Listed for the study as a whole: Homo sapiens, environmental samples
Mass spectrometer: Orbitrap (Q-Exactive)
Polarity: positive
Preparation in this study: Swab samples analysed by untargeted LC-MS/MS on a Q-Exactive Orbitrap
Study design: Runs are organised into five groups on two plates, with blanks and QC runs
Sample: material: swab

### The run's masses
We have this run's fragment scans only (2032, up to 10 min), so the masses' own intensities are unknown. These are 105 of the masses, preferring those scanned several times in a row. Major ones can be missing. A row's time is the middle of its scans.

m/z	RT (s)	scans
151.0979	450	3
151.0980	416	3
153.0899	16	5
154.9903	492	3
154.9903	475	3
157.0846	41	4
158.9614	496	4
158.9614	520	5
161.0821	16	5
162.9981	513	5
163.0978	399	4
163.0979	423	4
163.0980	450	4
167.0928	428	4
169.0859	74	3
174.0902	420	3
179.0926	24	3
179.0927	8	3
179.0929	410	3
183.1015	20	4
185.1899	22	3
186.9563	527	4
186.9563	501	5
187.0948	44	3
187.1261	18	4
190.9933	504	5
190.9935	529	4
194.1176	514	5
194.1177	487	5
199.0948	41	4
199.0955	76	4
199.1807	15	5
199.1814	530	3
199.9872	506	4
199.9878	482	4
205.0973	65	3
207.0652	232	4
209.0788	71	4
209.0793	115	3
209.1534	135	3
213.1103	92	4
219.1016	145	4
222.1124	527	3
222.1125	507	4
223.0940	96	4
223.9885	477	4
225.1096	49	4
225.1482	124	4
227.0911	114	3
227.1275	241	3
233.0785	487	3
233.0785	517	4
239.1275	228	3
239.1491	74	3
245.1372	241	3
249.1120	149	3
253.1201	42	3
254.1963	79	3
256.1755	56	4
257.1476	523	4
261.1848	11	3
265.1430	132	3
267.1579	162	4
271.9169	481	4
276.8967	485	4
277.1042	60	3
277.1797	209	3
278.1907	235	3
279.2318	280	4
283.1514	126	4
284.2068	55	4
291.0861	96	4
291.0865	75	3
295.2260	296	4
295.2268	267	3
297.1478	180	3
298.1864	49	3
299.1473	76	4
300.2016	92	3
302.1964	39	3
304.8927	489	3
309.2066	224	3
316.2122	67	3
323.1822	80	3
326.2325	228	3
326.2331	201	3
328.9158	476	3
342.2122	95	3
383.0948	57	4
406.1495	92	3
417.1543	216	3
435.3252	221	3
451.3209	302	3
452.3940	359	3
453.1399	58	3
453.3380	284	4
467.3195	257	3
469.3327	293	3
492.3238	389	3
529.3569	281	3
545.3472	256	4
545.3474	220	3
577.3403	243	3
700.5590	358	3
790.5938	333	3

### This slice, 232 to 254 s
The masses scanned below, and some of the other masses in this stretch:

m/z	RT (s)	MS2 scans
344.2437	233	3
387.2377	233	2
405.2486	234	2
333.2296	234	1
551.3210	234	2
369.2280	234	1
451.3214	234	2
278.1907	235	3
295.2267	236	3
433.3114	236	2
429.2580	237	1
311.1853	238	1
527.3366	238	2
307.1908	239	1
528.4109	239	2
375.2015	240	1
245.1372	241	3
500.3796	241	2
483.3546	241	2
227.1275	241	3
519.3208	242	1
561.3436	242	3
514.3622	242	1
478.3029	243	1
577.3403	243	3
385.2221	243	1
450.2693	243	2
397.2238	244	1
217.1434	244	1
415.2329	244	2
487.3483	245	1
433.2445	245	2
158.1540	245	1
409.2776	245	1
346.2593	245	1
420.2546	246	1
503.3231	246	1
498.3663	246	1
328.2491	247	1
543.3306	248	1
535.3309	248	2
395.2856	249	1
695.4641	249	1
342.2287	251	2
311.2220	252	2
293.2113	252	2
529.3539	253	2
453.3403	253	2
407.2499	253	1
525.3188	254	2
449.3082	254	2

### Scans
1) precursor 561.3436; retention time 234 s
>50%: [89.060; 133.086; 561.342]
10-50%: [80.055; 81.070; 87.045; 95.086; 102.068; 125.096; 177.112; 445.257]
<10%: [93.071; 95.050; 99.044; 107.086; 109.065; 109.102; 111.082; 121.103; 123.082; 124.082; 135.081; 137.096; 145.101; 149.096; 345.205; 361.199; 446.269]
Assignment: Low-mass fragments fit 145.101 C11H13+, 109.102 C8H13+, 109.065 C7H9O+, 107.086 C8H11+, 99.044 C5H7O2+, 95.086 C7H11+, 95.050 C6H7O+, 89.060 C4H9O2+, 87.045 C4H7O2+, 81.070 C6H9+.

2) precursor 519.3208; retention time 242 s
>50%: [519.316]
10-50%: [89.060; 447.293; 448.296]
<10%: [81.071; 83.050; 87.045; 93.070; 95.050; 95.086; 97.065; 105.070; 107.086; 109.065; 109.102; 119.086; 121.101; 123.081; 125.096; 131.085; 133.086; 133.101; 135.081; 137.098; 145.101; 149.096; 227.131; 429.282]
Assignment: Low-mass fragments fit 145.101 C11H13+, 131.085 C10H11+, 121.101 C9H13+, 119.086 C9H11+, 109.102 C8H13+, 109.065 C7H9O+, 107.086 C8H11+, 105.070 C8H9+, 97.065 C6H9O+, 95.086 C7H11+, 95.050 C6H7O+, 93.070 C7H9+, 89.060 C4H9O2+, 87.045 C4H7O2+, 83.050 C5H7O+, 81.071 C6H9+.

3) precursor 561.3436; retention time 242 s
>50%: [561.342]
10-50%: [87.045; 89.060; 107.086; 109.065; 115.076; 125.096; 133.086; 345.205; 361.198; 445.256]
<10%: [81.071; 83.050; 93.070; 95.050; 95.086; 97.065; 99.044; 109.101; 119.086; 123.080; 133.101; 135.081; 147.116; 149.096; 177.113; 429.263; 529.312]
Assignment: Best ion formula, uncertain: C32H49O8+. This ion alone may not settle the call.
Annotated peaks:
81.071 C6H9+
83.050 C5H7O+
87.045 C4H7O2+
93.070 C7H9+
95.050 C6H7O+
95.086 C7H11+
97.065 C6H9O+
99.044 C5H7O2+
107.086 C8H11+
109.065 C7H9O+
109.101 C8H13+
115.076 C6H11O2+
119.086 C9H11+
147.116 C11H15+
149.096 C10H13O+
429.263 C26H37O5+
561.342 C32H49O8+ precursor

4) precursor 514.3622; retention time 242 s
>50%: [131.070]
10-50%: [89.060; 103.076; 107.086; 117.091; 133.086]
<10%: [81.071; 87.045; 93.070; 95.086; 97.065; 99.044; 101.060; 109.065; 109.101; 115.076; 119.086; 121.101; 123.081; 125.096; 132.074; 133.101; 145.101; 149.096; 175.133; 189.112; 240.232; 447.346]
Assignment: Low-mass fragments fit 145.101 C11H13+, 131.070 C6H11O3+, 121.101 C9H13+, 119.086 C9H11+, 117.091 C6H13O2+, 115.076 C6H11O2+, 109.101 C8H13+, 109.065 C7H9O+, 107.086 C8H11+, 103.076 C5H11O2+, 101.060 C5H9O2+, 99.044 C5H7O2+, 97.065 C6H9O+, 95.086 C7H11+, 93.070 C7H9+, 89.060 C4H9O2+, 87.045 C4H7O2+, 81.071 C6H9+.

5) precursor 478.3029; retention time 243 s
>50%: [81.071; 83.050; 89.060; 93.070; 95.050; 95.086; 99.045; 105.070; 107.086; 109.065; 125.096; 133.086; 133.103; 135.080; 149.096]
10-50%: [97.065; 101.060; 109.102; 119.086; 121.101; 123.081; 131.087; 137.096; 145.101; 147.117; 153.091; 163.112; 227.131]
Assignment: Best ion formula, uncertain: C23H44NO9+.
Annotated peaks:
81.071 C6H9+
83.050 C5H7O+
89.060 C4H9O2+
93.070 C7H9+
95.050 C6H7O+
95.086 C7H11+
97.065 C6H9O+
99.045 C5H7O2+
101.060 C5H9O2+
105.070 C8H9+
107.086 C8H11+
109.065 C7H9O+
109.102 C8H13+
119.086 C9H11+
121.101 C9H13+
137.096 C9H13O+
145.101 C11H13+
147.117 C11H15+
149.096 C10H13O+
153.091 C9H13O2+
163.112 C11H15O+
227.131 C15H17NO+•

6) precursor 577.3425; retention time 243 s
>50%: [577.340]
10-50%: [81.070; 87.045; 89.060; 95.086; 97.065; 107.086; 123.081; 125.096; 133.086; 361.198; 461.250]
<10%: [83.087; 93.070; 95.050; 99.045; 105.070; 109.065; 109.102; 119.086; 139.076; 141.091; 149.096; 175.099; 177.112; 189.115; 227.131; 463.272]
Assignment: Low-mass fragments fit 119.086 C9H11+, 109.102 C8H13+, 109.065 C7H9O+, 107.086 C8H11+, 105.070 C8H9+, 99.045 C5H7O2+, 97.065 C6H9O+, 95.086 C7H11+, 95.050 C6H7O+, 93.070 C7H9+, 89.060 C4H9O2+, 87.045 C4H7O2+, 81.070 C6H9+.

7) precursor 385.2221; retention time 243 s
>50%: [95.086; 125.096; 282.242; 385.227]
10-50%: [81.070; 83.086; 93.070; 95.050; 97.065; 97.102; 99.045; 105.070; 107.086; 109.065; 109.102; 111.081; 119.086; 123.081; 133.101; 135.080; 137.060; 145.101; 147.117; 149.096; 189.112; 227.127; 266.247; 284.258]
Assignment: Low-mass fragments fit 147.117 C11H15+, 145.101 C11H13+, 119.086 C9H11+, 111.081 C7H11O+, 109.102 C8H13+, 109.065 C7H9O+, 107.086 C8H11+, 105.070 C8H9+, 99.045 C5H7O2+, 97.102 C7H13+, 97.065 C6H9O+, 95.086 C7H11+, 95.050 C6H7O+, 93.070 C7H9+, 83.086 C6H11+, 81.070 C6H9+.

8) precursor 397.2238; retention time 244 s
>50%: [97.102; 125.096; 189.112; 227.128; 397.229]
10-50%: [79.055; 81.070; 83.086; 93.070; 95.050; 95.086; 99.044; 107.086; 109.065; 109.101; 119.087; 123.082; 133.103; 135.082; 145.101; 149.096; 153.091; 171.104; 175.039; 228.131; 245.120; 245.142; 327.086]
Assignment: Low-mass fragments fit 145.101 C11H13+, 109.101 C8H13+, 109.065 C7H9O+, 107.086 C8H11+, 99.044 C5H7O2+, 97.102 C7H13+, 95.086 C7H11+, 95.050 C6H7O+, 93.070 C7H9+, 83.086 C6H11+, 81.070 C6H9+, 79.055 C6H7+. Ranked ion formulas (unconfirmed): C22H29N4O3+ 0.38.

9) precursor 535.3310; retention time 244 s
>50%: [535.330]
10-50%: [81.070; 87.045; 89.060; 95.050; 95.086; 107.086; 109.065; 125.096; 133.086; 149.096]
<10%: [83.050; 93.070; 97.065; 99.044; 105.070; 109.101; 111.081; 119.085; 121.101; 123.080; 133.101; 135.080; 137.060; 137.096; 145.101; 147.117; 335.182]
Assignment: Low-mass fragments fit 147.117 C11H15+, 145.101 C11H13+, 137.096 C9H13O+, 121.101 C9H13+, 119.085 C9H11+, 111.081 C7H11O+, 109.101 C8H13+, 109.065 C7H9O+, 107.086 C8H11+, 105.070 C8H9+, 99.044 C5H7O2+, 97.065 C6H9O+, 95.086 C7H11+, 95.050 C6H7O+, 93.070 C7H9+, 89.060 C4H9O2+, 87.045 C4H7O2+, 83.050 C5H7O+, 81.070 C6H9+.

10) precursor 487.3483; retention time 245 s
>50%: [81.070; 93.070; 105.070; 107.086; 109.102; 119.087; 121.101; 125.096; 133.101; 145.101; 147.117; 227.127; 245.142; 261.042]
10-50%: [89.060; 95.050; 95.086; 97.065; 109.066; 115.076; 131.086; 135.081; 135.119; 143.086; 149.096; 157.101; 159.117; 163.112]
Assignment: Low-mass fragments fit 159.117 C12H15+, 157.101 C12H13+, 147.117 C11H15+, 145.101 C11H13+, 143.086 C11H11+, 131.086 C10H11+, 121.101 C9H13+, 115.076 C6H11O2+, 109.102 C8H13+, 107.086 C8H11+, 105.070 C8H9+, 97.065 C6H9O+, 95.086 C7H11+, 95.050 C6H7O+, 93.070 C7H9+, 89.060 C4H9O2+, 81.070 C6H9+. Ranked ion formulas (unconfirmed): C24H47N4O6+ 0.18.

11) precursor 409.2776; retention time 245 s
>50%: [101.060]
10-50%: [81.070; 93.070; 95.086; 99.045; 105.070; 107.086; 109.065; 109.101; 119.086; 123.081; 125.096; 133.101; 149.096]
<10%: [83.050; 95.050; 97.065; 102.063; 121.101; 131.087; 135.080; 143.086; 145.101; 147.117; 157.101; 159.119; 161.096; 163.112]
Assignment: Low-mass fragments fit 163.112 C11H15O+, 157.101 C12H13+, 147.117 C11H15+, 145.101 C11H13+, 143.086 C11H11+, 121.101 C9H13+, 119.086 C9H11+, 109.101 C8H13+, 109.065 C7H9O+, 107.086 C8H11+, 105.070 C8H9+, 101.060 C5H9O2+, 99.045 C5H7O2+, 97.065 C6H9O+, 95.086 C7H11+, 95.050 C6H7O+, 93.070 C7H9+, 83.050 C5H7O+, 81.070 C6H9+. Ranked ion formulas (unconfirmed): C20H41O8+ 0.37.

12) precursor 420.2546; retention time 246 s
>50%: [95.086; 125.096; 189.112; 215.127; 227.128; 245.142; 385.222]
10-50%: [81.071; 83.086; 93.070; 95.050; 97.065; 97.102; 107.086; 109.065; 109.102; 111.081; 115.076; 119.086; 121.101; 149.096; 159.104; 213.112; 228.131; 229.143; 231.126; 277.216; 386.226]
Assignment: Low-mass fragments fit 121.101 C9H13+, 119.086 C9H11+, 115.076 C6H11O2+, 111.081 C7H11O+, 109.102 C8H13+, 109.065 C7H9O+, 107.086 C8H11+, 97.102 C7H13+, 97.065 C6H9O+, 95.086 C7H11+, 95.050 C6H7O+, 93.070 C7H9+, 83.086 C6H11+, 81.071 C6H9+.

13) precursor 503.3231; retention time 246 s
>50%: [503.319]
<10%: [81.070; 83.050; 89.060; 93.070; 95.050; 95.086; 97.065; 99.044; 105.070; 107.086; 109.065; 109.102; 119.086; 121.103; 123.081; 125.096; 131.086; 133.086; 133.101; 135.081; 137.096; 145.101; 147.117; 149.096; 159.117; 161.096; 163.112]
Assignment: Low-mass fragments fit 159.117 C12H15+, 147.117 C11H15+, 145.101 C11H13+, 137.096 C9H13O+, 131.086 C10H11+, 119.086 C9H11+, 109.102 C8H13+, 109.065 C7H9O+, 107.086 C8H11+, 105.070 C8H9+, 99.044 C5H7O2+, 97.065 C6H9O+, 95.086 C7H11+, 95.050 C6H7O+, 93.070 C7H9+, 89.060 C4H9O2+, 83.050 C5H7O+, 81.070 C6H9+. Ranked ion formulas (unconfirmed): C26H47O9+ 0.28. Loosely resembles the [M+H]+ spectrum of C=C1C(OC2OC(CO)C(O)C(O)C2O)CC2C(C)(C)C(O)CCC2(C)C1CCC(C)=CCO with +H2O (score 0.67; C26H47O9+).

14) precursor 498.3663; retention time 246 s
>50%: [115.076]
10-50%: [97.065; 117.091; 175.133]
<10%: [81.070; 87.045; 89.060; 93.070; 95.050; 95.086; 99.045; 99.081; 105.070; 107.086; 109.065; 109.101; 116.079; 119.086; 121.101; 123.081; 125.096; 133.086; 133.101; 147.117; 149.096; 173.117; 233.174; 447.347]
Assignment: C24H52NO9+; most likely C24H48O9 as [M+NH4]+. No structure assigned.
Annotated peaks:
81.070 C6H9+
87.045 C4H7O2+
89.060 C4H9O2+
93.070 C7H9+
95.050 C6H7O+
95.086 C7H11+
97.065 C6H9O+
99.045 C5H7O2+
99.081 C6H11O+
105.070 C8H9+
107.086 C8H11+
109.065 C7H9O+
115.076 C6H11O2+
117.091 C6H13O2+
119.086 C9H11+
121.101 C9H13+
147.117 C11H15+
149.096 C10H13O+
173.117 C9H17O3+
175.133 C9H19O3+
233.174 C12H25O4+

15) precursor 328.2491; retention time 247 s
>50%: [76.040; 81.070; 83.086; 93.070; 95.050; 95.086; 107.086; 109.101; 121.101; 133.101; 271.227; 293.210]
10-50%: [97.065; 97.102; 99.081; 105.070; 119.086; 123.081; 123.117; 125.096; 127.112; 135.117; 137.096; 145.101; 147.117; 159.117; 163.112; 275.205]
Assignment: C18H34NO4+; most likely C18H33NO4 as [M+H]+. No structure assigned. Class: Carboxylic acids and derivatives.
Annotated peaks:
76.040 C2H6NO2+
81.070 C6H9+
83.086 C6H11+
93.070 C7H9+
95.050 C6H7O+
95.086 C7H11+
97.065 C6H9O+
97.102 C7H13+
99.081 C6H11O+
105.070 C8H9+
107.086 C8H11+
109.101 C8H13+
119.086 C9H11+
121.101 C9H13+
123.117 C9H15+
127.112 C8H15O+
135.117 C10H15+
137.096 C9H13O+
145.101 C11H13+
147.117 C11H15+
159.117 C12H15+
163.112 C11H15O+
271.227 C16H31O3+ (loss of C2H3NO)

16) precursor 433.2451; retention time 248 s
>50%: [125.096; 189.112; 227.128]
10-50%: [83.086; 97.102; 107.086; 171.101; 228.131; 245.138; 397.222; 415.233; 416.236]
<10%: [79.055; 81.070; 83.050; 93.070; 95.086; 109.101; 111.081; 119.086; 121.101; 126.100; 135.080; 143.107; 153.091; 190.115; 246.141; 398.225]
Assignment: Reads as magnesium adduct ion (MgC18H39N3O5S+).

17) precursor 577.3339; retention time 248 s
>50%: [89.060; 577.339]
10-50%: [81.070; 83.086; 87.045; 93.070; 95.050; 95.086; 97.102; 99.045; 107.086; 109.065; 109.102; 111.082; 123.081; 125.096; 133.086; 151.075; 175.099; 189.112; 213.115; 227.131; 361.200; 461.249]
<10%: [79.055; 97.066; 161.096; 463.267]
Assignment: Best ion formula, uncertain: C30H50NaO9+. This ion alone may not settle the call.
Annotated peaks:
79.055 C6H7+
81.070 C6H9+
83.086 C6H11+
87.045 C4H7O2+
89.060 C4H9O2+
93.070 C7H9+
95.050 C6H7O+
95.086 C7H11+
97.102 C7H13+
99.045 C5H7O2+
107.086 C8H11+
109.065 C7H9O+
109.102 C8H13+
151.075 C9H11O2+
161.096 C11H13O+
189.112 C9H17O4+
361.200 C19H30NaO5+
463.267 C24H40NaO7+
577.339 C30H50NaO9+ precursor

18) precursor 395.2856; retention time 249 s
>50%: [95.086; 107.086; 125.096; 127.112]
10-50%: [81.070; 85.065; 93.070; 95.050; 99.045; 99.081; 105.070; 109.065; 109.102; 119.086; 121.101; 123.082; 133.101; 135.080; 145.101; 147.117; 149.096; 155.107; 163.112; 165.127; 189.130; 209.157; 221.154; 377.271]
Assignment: Low-mass fragments fit 147.117 C11H15+, 145.101 C11H13+, 127.112 C8H15O+, 121.101 C9H13+, 119.086 C9H11+, 109.102 C8H13+, 109.065 C7H9O+, 107.086 C8H11+, 105.070 C8H9+, 99.081 C6H11O+, 99.045 C5H7O2+, 95.086 C7H11+, 95.050 C6H7O+, 93.070 C7H9+, 85.065 C5H9O+, 81.070 C6H9+.

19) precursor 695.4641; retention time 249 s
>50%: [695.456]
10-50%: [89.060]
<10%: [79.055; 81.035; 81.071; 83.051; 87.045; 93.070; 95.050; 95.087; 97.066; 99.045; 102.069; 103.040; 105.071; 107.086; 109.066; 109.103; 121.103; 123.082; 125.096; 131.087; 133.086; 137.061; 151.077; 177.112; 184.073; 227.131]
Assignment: Low-mass fragments fit 107.086 C8H11+, 95.050 C6H7O+, 93.070 C7H9+, 89.060 C4H9O2+, 87.045 C4H7O2+, 79.055 C6H7+.

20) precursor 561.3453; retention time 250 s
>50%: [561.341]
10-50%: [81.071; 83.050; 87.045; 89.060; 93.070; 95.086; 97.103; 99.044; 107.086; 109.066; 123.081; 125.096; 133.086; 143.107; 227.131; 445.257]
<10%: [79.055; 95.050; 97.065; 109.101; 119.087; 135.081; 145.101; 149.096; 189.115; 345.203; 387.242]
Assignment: Best ion formula, uncertain: C32H49O8+. This ion alone may not settle the call.
Annotated peaks:
79.055 C6H7+
81.071 C6H9+
83.050 C5H7O+
87.045 C4H7O2+
93.070 C7H9+
95.050 C6H7O+
95.086 C7H11+
97.065 C6H9O+
99.044 C5H7O2+
107.086 C8H11+
109.101 C8H13+
143.107 C8H15O2+
145.101 C11H13+
149.096 C10H13O+
445.257 C26H37O6+
561.341 C32H49O8+ precursor

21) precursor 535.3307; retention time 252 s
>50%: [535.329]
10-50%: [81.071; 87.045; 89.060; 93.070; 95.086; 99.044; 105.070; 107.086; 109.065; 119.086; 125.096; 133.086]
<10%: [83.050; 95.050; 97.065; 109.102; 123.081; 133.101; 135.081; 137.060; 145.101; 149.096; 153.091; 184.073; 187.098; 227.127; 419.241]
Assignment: Low-mass fragments fit 145.101 C11H13+, 119.086 C9H11+, 109.102 C8H13+, 109.065 C7H9O+, 107.086 C8H11+, 105.070 C8H9+, 99.044 C5H7O2+, 97.065 C6H9O+, 95.086 C7H11+, 95.050 C6H7O+, 93.070 C7H9+, 89.060 C4H9O2+, 87.045 C4H7O2+, 83.050 C5H7O+, 81.071 C6H9+.

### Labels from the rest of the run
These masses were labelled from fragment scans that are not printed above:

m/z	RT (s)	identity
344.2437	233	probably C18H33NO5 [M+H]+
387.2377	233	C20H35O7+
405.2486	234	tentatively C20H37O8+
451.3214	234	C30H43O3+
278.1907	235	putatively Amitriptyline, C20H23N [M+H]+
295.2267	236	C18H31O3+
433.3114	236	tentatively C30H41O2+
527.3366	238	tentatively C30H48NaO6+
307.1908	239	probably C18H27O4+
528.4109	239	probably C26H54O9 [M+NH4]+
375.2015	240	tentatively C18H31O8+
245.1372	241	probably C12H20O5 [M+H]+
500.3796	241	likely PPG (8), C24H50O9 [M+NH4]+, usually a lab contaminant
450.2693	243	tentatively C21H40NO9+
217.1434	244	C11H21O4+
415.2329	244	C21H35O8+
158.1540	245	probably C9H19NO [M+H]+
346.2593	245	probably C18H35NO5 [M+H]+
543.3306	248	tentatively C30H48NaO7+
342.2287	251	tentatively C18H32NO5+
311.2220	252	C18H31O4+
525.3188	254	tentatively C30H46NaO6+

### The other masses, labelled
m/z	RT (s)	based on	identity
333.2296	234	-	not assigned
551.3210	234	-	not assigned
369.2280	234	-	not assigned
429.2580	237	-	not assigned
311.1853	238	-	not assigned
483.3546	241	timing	probably [M+H]+ of the molecule that gives 500.3796 (likely PPG (8)), usually a lab contaminant
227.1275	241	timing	probably [M+H-H2O]+ of the molecule that gives 245.1372 (C12H20O5)
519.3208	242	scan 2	not assigned
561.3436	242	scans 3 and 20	tentatively C32H49O8+
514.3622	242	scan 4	not assigned
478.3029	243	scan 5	tentatively C23H44NO9+
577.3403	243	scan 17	tentatively C30H50NaO9+
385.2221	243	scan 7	not assigned
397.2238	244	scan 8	not assigned
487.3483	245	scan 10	not assigned
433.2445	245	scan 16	probably a magnesium adduct ion
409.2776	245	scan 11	not assigned
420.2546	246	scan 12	not assigned
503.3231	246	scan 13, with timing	probably [M+Na]+ of the molecule that gives 498.3663 (C24H48O9)
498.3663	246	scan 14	probably C24H48O9 [M+NH4]+
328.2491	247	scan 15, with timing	probably [M+H-H2O]+ of the molecule that gives 346.2593 (C18H35NO5)
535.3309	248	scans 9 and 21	not assigned
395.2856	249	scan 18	not assigned
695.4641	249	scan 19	not assigned
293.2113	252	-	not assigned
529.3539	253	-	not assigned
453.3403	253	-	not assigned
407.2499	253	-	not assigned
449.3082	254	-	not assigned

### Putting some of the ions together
- At 241 s, 2 masses probably come from one molecule, C12H20O5: 245.1372 [M+H]+ and 227.1275 [M+H-H2O]+.
- At 241 s, 2 masses probably come from one molecule, likely PPG (8) (C24H50O9), usually a lab contaminant: 500.3796 [M+NH4]+ and 483.3546 [M+H]+.
- At 245 s, 2 masses probably come from one molecule, C18H35NO5: 346.2593 [M+H]+ and 328.2491 [M+H-H2O]+.
- At 246 s, 2 masses probably come from one molecule, C24H48O9: 498.3663 [M+NH4]+ and 503.3231 [M+Na]+.